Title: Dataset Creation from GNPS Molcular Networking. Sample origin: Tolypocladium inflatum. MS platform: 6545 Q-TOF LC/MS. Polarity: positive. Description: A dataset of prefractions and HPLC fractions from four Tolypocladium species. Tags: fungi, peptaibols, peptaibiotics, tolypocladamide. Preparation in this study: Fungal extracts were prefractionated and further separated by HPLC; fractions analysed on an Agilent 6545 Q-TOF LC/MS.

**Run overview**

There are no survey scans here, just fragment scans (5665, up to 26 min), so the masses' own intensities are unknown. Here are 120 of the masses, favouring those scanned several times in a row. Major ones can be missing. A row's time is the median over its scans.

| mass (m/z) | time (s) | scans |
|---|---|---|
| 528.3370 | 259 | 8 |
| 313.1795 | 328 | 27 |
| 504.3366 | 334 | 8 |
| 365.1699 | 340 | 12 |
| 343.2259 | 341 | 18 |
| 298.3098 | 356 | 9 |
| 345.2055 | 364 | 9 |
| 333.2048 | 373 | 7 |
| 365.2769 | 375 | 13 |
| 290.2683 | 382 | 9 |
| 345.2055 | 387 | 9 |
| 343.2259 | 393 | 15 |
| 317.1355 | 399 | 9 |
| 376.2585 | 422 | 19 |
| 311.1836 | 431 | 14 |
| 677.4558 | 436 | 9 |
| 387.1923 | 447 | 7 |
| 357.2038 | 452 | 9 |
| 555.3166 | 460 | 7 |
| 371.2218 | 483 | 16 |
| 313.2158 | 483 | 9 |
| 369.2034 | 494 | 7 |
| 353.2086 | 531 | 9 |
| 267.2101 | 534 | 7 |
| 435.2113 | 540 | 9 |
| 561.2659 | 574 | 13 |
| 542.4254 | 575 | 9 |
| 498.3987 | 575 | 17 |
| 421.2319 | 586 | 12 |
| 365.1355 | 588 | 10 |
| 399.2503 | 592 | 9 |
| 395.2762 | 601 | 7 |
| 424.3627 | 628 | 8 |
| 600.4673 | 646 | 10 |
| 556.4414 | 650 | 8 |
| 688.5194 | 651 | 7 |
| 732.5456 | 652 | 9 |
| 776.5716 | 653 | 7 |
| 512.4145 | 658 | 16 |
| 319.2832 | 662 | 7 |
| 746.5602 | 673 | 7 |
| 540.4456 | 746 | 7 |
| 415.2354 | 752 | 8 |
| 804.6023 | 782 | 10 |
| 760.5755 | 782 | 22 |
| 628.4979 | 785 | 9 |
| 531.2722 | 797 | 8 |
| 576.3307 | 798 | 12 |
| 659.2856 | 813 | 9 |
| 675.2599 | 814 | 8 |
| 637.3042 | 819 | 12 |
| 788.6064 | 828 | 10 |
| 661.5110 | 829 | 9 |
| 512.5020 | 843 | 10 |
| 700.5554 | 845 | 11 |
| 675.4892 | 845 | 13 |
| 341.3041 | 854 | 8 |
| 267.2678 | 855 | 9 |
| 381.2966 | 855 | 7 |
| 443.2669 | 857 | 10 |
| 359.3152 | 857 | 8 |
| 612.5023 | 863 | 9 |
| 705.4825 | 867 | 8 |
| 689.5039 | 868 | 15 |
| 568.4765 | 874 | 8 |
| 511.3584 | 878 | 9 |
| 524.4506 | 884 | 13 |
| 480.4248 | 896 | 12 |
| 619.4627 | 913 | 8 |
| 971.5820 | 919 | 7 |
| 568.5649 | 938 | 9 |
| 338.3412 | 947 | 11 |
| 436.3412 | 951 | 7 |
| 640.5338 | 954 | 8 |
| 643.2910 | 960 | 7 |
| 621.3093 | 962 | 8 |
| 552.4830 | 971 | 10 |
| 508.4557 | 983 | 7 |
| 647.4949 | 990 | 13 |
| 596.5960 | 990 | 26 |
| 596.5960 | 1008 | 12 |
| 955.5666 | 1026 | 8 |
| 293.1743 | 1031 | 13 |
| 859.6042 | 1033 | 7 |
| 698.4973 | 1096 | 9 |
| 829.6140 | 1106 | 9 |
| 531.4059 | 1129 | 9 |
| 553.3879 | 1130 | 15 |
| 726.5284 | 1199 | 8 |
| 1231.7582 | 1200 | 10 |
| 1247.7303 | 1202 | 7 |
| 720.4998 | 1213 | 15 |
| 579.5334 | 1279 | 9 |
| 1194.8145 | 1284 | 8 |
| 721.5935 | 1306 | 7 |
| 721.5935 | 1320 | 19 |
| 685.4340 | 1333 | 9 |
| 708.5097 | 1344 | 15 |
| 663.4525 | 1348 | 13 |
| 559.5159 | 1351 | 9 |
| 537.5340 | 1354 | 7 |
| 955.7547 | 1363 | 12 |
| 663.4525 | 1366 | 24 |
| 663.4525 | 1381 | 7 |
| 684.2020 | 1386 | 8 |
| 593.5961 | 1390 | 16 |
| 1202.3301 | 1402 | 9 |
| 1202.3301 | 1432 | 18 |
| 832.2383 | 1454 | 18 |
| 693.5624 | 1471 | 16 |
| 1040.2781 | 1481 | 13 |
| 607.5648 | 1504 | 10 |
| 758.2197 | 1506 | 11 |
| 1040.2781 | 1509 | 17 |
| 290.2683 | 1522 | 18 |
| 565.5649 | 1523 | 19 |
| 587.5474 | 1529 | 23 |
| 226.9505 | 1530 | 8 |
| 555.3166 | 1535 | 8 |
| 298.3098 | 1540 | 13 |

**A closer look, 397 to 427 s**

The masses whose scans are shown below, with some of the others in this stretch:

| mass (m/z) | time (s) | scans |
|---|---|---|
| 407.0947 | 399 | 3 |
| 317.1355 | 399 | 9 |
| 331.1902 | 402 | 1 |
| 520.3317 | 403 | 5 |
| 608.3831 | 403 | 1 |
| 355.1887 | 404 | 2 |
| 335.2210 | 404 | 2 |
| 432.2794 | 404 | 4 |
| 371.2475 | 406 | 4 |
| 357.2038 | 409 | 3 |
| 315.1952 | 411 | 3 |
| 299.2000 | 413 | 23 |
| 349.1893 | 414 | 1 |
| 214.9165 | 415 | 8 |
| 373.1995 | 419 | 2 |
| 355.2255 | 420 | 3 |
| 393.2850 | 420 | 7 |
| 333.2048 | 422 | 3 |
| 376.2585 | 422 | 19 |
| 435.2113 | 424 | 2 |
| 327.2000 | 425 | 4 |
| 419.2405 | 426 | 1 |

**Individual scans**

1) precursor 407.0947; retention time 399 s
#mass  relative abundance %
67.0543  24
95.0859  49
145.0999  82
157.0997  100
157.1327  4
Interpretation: Fragments with one fitting formula: 95.0859 C7H11+, 67.0543 C5H7+.

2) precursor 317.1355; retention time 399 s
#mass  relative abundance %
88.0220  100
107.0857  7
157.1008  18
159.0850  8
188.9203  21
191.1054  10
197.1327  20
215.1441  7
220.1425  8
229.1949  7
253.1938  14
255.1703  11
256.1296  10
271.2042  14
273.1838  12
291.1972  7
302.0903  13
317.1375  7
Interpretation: Tentative composition C16H22NaO5+. This spectrum alone may not be enough to confirm it. Much of the strong signal is not assigned to this ion.

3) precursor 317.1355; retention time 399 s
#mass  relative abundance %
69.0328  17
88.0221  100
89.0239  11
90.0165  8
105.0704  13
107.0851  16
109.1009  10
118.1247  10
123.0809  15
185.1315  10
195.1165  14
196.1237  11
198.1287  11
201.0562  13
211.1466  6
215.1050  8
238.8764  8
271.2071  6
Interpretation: Fragments with one fitting formula: 123.0809 C8H11O+, 109.1009 C8H13+, 107.0851 C8H11+, 105.0704 C8H9+.

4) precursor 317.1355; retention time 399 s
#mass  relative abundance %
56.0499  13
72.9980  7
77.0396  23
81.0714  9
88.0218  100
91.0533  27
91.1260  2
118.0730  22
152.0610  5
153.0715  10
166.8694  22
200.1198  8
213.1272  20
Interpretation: Fragments with one fitting formula: 91.0533 C7H7+, 56.0499 C3H6N+. Possible markers: 91.0533 (benzyl or tropylium).

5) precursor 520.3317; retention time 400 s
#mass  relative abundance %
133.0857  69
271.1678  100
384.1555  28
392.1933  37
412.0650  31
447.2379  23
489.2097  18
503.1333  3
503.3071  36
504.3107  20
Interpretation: Likely undecaethylene glycol, OCCOCCOCCOCCOCCOCCOCCOCCOCCOCCOCCO (C22H46O12, [M+NH4]+).
Peak assignments: 503.3071 C22H47O12+ | 271.1678 C18H23O2+ | 133.0857 C6H13O3+ (piece *CCOCCOCCO)
Ranked candidates for C22H46O12 [M+NH4]+: undecaethylene glycol, OCCOCCOCCOCCOCCOCCOCCOCCOCCOCCOCCO (0.83) | other (0.17)

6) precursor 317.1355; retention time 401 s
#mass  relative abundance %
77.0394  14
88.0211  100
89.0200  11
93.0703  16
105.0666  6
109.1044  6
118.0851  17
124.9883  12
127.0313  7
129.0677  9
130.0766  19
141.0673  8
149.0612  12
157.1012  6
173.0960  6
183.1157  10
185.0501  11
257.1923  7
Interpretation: Fragments with one fitting formula: 157.1012 C12H13+, 118.0851 C5H12NO2+, 93.0703 C7H9+, 77.0394 C6H5+.

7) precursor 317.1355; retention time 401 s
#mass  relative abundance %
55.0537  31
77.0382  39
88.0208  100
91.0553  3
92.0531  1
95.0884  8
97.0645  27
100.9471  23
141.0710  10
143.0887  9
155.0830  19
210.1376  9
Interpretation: Precursor loses C6H10O5 to 155.0830. Fragments with one fitting formula: 77.0382 C6H5+, 55.0537 C4H7+.

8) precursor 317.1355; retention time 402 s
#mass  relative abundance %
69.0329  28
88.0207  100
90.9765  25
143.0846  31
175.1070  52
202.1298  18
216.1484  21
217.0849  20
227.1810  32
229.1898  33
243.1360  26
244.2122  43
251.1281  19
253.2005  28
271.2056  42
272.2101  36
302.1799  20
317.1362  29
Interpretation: Precursor loses C2H2O3 to 243.1360. Fragments with one fitting formula: 143.0846 C11H11+.

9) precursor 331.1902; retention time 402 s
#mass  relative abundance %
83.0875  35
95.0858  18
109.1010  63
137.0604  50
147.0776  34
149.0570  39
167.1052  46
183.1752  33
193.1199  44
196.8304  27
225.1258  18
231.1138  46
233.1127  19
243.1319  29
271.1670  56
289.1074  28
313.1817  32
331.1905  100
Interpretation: Ion formula C20H27O4+; adduct and structure open. This scan alone may not settle the call.

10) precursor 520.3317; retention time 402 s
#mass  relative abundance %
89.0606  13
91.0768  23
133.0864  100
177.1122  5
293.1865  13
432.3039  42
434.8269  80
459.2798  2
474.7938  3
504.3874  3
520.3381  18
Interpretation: Likely undecaethylene glycol, OCCOCCOCCOCCOCCOCCOCCOCCOCCOCCOCCO (C22H46O12, [M+NH4]+).

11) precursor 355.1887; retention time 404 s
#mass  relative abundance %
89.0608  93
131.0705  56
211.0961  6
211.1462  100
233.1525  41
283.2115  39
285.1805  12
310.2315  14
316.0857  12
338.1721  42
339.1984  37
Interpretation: Tentative composition C20H28NaO4+. This scan alone may not settle the call.

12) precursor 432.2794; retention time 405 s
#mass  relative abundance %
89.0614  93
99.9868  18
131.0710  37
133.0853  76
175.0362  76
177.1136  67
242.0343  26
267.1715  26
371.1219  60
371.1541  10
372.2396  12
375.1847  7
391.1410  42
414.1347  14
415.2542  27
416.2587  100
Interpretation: Tentative composition C18H42NO10+. This spectrum alone may not be enough to confirm it. Much of the strong signal is not assigned to this ion.

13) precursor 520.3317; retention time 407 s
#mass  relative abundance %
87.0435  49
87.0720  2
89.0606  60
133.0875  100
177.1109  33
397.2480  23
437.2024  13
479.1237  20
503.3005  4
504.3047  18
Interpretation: Ion formula C22H50NO12+; adduct and structure open. Class: Organooxygen compounds.
Peak assignments: 177.1109 C8H17O4+ | 89.0606 C4H9O2+ | 87.0435 C4H7O2+

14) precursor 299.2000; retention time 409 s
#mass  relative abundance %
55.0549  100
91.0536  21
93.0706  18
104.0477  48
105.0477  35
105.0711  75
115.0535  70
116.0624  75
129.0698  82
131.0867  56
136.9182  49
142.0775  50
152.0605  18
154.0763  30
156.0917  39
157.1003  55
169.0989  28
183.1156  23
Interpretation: Ion formula C20H27O2+; adduct and structure open.
Peak assignments: 183.1156 C14H15+ | 157.1003 C12H13+ | 142.0775 C11H10+• | 129.0698 C10H9+ | 116.0624 C9H8+• | 115.0535 C9H7+ | 93.0706 C7H9+ | 91.0536 C7H7+ | 55.0549 C4H7+

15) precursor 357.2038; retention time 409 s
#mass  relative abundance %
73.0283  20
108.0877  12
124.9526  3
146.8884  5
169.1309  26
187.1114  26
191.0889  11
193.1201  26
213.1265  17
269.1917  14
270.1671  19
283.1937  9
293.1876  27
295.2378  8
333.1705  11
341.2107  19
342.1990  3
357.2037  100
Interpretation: Tentative composition C20H30NaO4+. This ion alone may not settle the call.

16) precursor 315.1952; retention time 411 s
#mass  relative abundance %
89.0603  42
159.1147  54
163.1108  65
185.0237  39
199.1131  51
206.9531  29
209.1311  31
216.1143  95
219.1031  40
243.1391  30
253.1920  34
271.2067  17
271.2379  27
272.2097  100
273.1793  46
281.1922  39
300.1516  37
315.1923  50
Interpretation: Precursor loses CO2 to 271.2067. Fragments with one fitting formula: 89.0603 C4H9O2+. Possible markers: 89.0603 (polyethylene glycol unit).

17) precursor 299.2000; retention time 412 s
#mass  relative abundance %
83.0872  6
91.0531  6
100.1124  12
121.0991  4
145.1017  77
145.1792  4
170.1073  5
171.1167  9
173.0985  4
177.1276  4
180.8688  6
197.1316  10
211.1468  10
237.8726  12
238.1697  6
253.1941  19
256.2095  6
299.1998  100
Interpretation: Ion formula C20H27O2+; adduct and structure open.
Peak assignments: 299.1998 C20H27O2+ (precursor) | 253.1941 C19H25+ | 211.1468 C16H19+ | 197.1316 C15H17+ | 177.1276 C12H17O+ | 171.1167 C13H15+ | 145.1017 C11H13+ | 91.0531 C7H7+

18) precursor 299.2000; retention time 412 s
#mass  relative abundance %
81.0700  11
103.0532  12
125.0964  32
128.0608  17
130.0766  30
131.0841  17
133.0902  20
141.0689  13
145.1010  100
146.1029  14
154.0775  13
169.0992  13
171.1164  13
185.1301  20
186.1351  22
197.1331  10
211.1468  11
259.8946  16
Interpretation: Ion formula C20H27O2+; adduct and structure open.
Peak assignments: 211.1468 C16H19+ | 197.1331 C15H17+ | 171.1164 C13H15+ | 154.0775 C12H10+• | 145.1010 C11H13+ | 141.0689 C11H9+ | 130.0766 C10H10+• | 125.0964 C8H13O+ | 103.0532 C8H7+ | 81.0700 C6H9+

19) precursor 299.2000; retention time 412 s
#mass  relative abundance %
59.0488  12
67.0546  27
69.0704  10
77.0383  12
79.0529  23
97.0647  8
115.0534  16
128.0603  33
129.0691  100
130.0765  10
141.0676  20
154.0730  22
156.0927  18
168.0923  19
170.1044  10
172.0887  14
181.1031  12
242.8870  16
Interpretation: Ion formula C20H27O2+; adduct and structure open.
Peak assignments: 172.0887 C12H12O+• | 168.0923 C13H12+• | 156.0927 C12H12+• | 130.0765 C10H10+• | 129.0691 C10H9+ | 115.0534 C9H7+ | 97.0647 C6H9O+ | 77.0383 C6H5+ | 69.0704 C5H9+ | 67.0546 C5H7+ | 59.0488 C3H7O+
Ranked candidates: Norethynodrel, C#CC1(O)CCC2C3CCC4=C(CCC(=O)C4)C3CCC21C as [M+H]+ (0.24) | C=CC(O)C#CC#CCC=CCCCCCCCCOC(C)=O as [M+H-H2O]+ (0.07) | 15-deoxy-PGJ2, CCCCCC=CC=C1C(=O)C=CC1CC=CCCCC(=O)O as [M+H-H2O]+ (0.07) | other (0.62)

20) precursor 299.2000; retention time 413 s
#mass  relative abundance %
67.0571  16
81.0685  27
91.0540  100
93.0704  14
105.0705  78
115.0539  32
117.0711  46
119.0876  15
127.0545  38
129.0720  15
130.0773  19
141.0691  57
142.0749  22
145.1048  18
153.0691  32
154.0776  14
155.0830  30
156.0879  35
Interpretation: Ion formula C20H27O2+; adduct and structure open.
Peak assignments: 154.0776 C12H10+• | 153.0691 C12H9+ | 141.0691 C11H9+ | 130.0773 C10H10+• | 127.0545 C10H7+ | 115.0539 C9H7+ | 105.0705 C8H9+ | 93.0704 C7H9+ | 91.0540 C7H7+

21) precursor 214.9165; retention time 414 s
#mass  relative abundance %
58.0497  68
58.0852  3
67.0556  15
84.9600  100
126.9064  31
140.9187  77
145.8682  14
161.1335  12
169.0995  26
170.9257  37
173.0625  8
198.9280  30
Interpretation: Reads as inorganic or metal-containing ion.

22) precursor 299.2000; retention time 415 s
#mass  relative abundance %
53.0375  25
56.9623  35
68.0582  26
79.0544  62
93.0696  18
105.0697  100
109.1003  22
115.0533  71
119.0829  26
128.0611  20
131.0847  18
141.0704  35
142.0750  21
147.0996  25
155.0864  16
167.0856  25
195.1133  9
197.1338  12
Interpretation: Ion formula C20H27O2+; adduct and structure open.
Peak assignments: 167.0856 C13H11+ | 141.0704 C11H9+ | 131.0847 C10H11+ | 128.0611 C10H8+• | 115.0533 C9H7+ | 109.1003 C8H13+ | 105.0697 C8H9+ | 93.0696 C7H9+ | 79.0544 C6H7+
Ranked candidates for C20H26O2 [M+H]+: Norethynodrel, C#CC1(O)CCC2C3CCC4=C(CCC(=O)C4)C3CCC21C (0.06) | C#CC1CC2=CC(=O)CCC2C2CCC3(C)C(O)CCC3C12 (0.06) | C#CC1CCC2C3C(O)CC4=CC(=O)CCC4C3CCC12C (0.03) | other (0.85)

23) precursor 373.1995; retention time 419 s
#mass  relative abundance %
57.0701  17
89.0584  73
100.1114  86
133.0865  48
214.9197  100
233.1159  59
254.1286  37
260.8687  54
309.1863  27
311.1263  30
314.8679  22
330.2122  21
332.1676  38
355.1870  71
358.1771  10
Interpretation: Fragments with one fitting formula: 133.0865 C6H13O3+, 100.1114 C6H14N+, 57.0701 C4H9+. Possible markers: 133.0865 (polyethylene glycol unit).

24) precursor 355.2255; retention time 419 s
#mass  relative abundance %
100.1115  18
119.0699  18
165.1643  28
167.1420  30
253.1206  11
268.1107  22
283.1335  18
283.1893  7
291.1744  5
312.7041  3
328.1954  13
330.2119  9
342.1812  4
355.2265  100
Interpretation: Tentative composition C23H31O3+.
Peak assignments: 355.2265 C23H31O3+ (precursor) | 291.1744 C21H23O+ | 283.1335 C18H19O3+ | 253.1206 C17H17O2+ | 167.1420 C11H19O+ | 165.1643 C12H21+ | 119.0699 C5H11O3+

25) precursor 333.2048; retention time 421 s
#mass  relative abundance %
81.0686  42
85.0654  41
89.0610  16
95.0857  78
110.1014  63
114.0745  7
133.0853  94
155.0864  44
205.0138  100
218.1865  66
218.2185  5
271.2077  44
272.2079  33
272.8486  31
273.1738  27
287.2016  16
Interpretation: Tentative composition C20H29O4+. This scan alone may not settle the call.

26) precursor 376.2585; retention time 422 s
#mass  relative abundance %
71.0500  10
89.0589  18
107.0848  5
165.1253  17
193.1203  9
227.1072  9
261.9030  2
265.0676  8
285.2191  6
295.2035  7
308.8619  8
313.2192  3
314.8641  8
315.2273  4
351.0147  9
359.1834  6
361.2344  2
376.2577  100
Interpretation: Likely formula C21H33N3O3 ([M+H]+, ion C21H34N3O3+). This scan alone may not settle the call.
Peak assignments: 376.2577 C21H34N3O3+ (precursor) | 193.1203 C10H15N3O+• | 165.1253 C9H15N3+• | 107.0848 C8H11+ | 71.0500 C4H7O+
Ranked candidates for C21H33N3O3 [M+H]+: CC(C)(C)C(=O)Nc1cc(NC(=O)C(C)(C)C)cc(NC(=O)C(C)(C)C)c1 (0.36) | CCC(=O)Nc1cc(NC(=O)CC(C)(C)C)cc(NC(=O)CC(C)(C)C)c1 (0.03) | other (0.61)

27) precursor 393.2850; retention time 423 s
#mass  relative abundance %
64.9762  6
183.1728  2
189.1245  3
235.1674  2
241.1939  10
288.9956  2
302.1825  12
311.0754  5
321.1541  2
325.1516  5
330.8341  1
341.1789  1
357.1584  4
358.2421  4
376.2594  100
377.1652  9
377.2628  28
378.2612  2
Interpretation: Comes out with scan 26, and the two masses fit one molecule, C21H33N3O3, as [M+H]+ there and [M+NH4]+ here. That would make the ion C21H37N4O3+.
Peak assignments: 376.2594 C21H34N3O3+ | 241.1939 C18H25+
Ranked candidates for C21H33N3O3 [M+NH4]+: CC(C)(C)C(=O)Nc1cc(NC(=O)C(C)(C)C)cc(NC(=O)C(C)(C)C)c1 (0.21) | other (0.79)

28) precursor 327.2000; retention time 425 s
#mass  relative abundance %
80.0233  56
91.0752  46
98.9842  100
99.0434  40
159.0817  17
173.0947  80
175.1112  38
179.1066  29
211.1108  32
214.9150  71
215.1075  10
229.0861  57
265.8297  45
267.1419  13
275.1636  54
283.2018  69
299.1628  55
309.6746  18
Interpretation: Fragments with one fitting formula: 91.0752 C4H11O2+, 80.0233 C3H2N3+.

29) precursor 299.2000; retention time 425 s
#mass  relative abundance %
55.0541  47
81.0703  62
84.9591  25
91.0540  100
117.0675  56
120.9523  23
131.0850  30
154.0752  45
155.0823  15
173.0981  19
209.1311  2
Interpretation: Ion formula C20H27O2+; adduct and structure open.
Peak assignments: 131.0850 C10H11+ | 91.0540 C7H7+ | 81.0703 C6H9+ | 55.0541 C4H7+

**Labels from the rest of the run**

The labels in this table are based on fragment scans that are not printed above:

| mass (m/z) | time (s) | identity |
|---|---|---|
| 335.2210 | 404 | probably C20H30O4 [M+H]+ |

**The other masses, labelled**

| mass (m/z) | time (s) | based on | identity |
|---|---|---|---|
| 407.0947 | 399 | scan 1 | unlabelled |
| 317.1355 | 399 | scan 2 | tentatively C16H22NaO5+ (the spectrum may be mixed) |
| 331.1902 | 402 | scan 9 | probably C20H27O4+ |
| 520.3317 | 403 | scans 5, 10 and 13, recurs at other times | likely undecaethylene glycol, C22H46O12 [M+NH4]+, usually a lab contaminant (perhaps background, or a peak's tail) |
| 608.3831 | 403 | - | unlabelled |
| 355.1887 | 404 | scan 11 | tentatively C20H28NaO4+ |
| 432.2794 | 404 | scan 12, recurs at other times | tentatively C18H42NO10+ (the spectrum may be mixed) (perhaps background, or a peak's tail) |
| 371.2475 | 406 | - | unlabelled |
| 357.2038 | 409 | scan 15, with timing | probably [M+Na]+ of the molecule that gives 335.2210 (C20H30O4) |
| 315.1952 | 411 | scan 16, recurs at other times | unlabelled (perhaps background, or a peak's tail) |
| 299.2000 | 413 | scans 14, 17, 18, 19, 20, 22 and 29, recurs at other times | C20H27O2+ (perhaps background, or a peak's tail) |
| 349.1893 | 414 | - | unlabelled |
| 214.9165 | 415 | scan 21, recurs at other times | probably an inorganic or metal-containing ion (perhaps background, or a peak's tail) |
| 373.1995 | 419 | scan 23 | unlabelled |
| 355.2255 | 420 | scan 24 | tentatively C23H31O3+ |
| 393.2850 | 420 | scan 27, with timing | probably [M+NH4]+ of the molecule that gives 376.2585 (C21H33N3O3) |
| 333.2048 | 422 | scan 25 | tentatively C20H29O4+ |
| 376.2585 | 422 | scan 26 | probably C21H33N3O3 [M+H]+ |
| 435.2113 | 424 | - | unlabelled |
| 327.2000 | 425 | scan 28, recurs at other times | unlabelled (perhaps background, or a peak's tail) |
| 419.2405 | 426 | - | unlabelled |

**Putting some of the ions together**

- At 404 s, 2 masses probably come from one molecule, C20H30O4: 335.2210 [M+H]+ and 357.2038 [M+Na]+.
- At 422 s, 2 masses probably come from one molecule, C21H33N3O3: 376.2585 [M+H]+ and 393.2850 [M+NH4]+.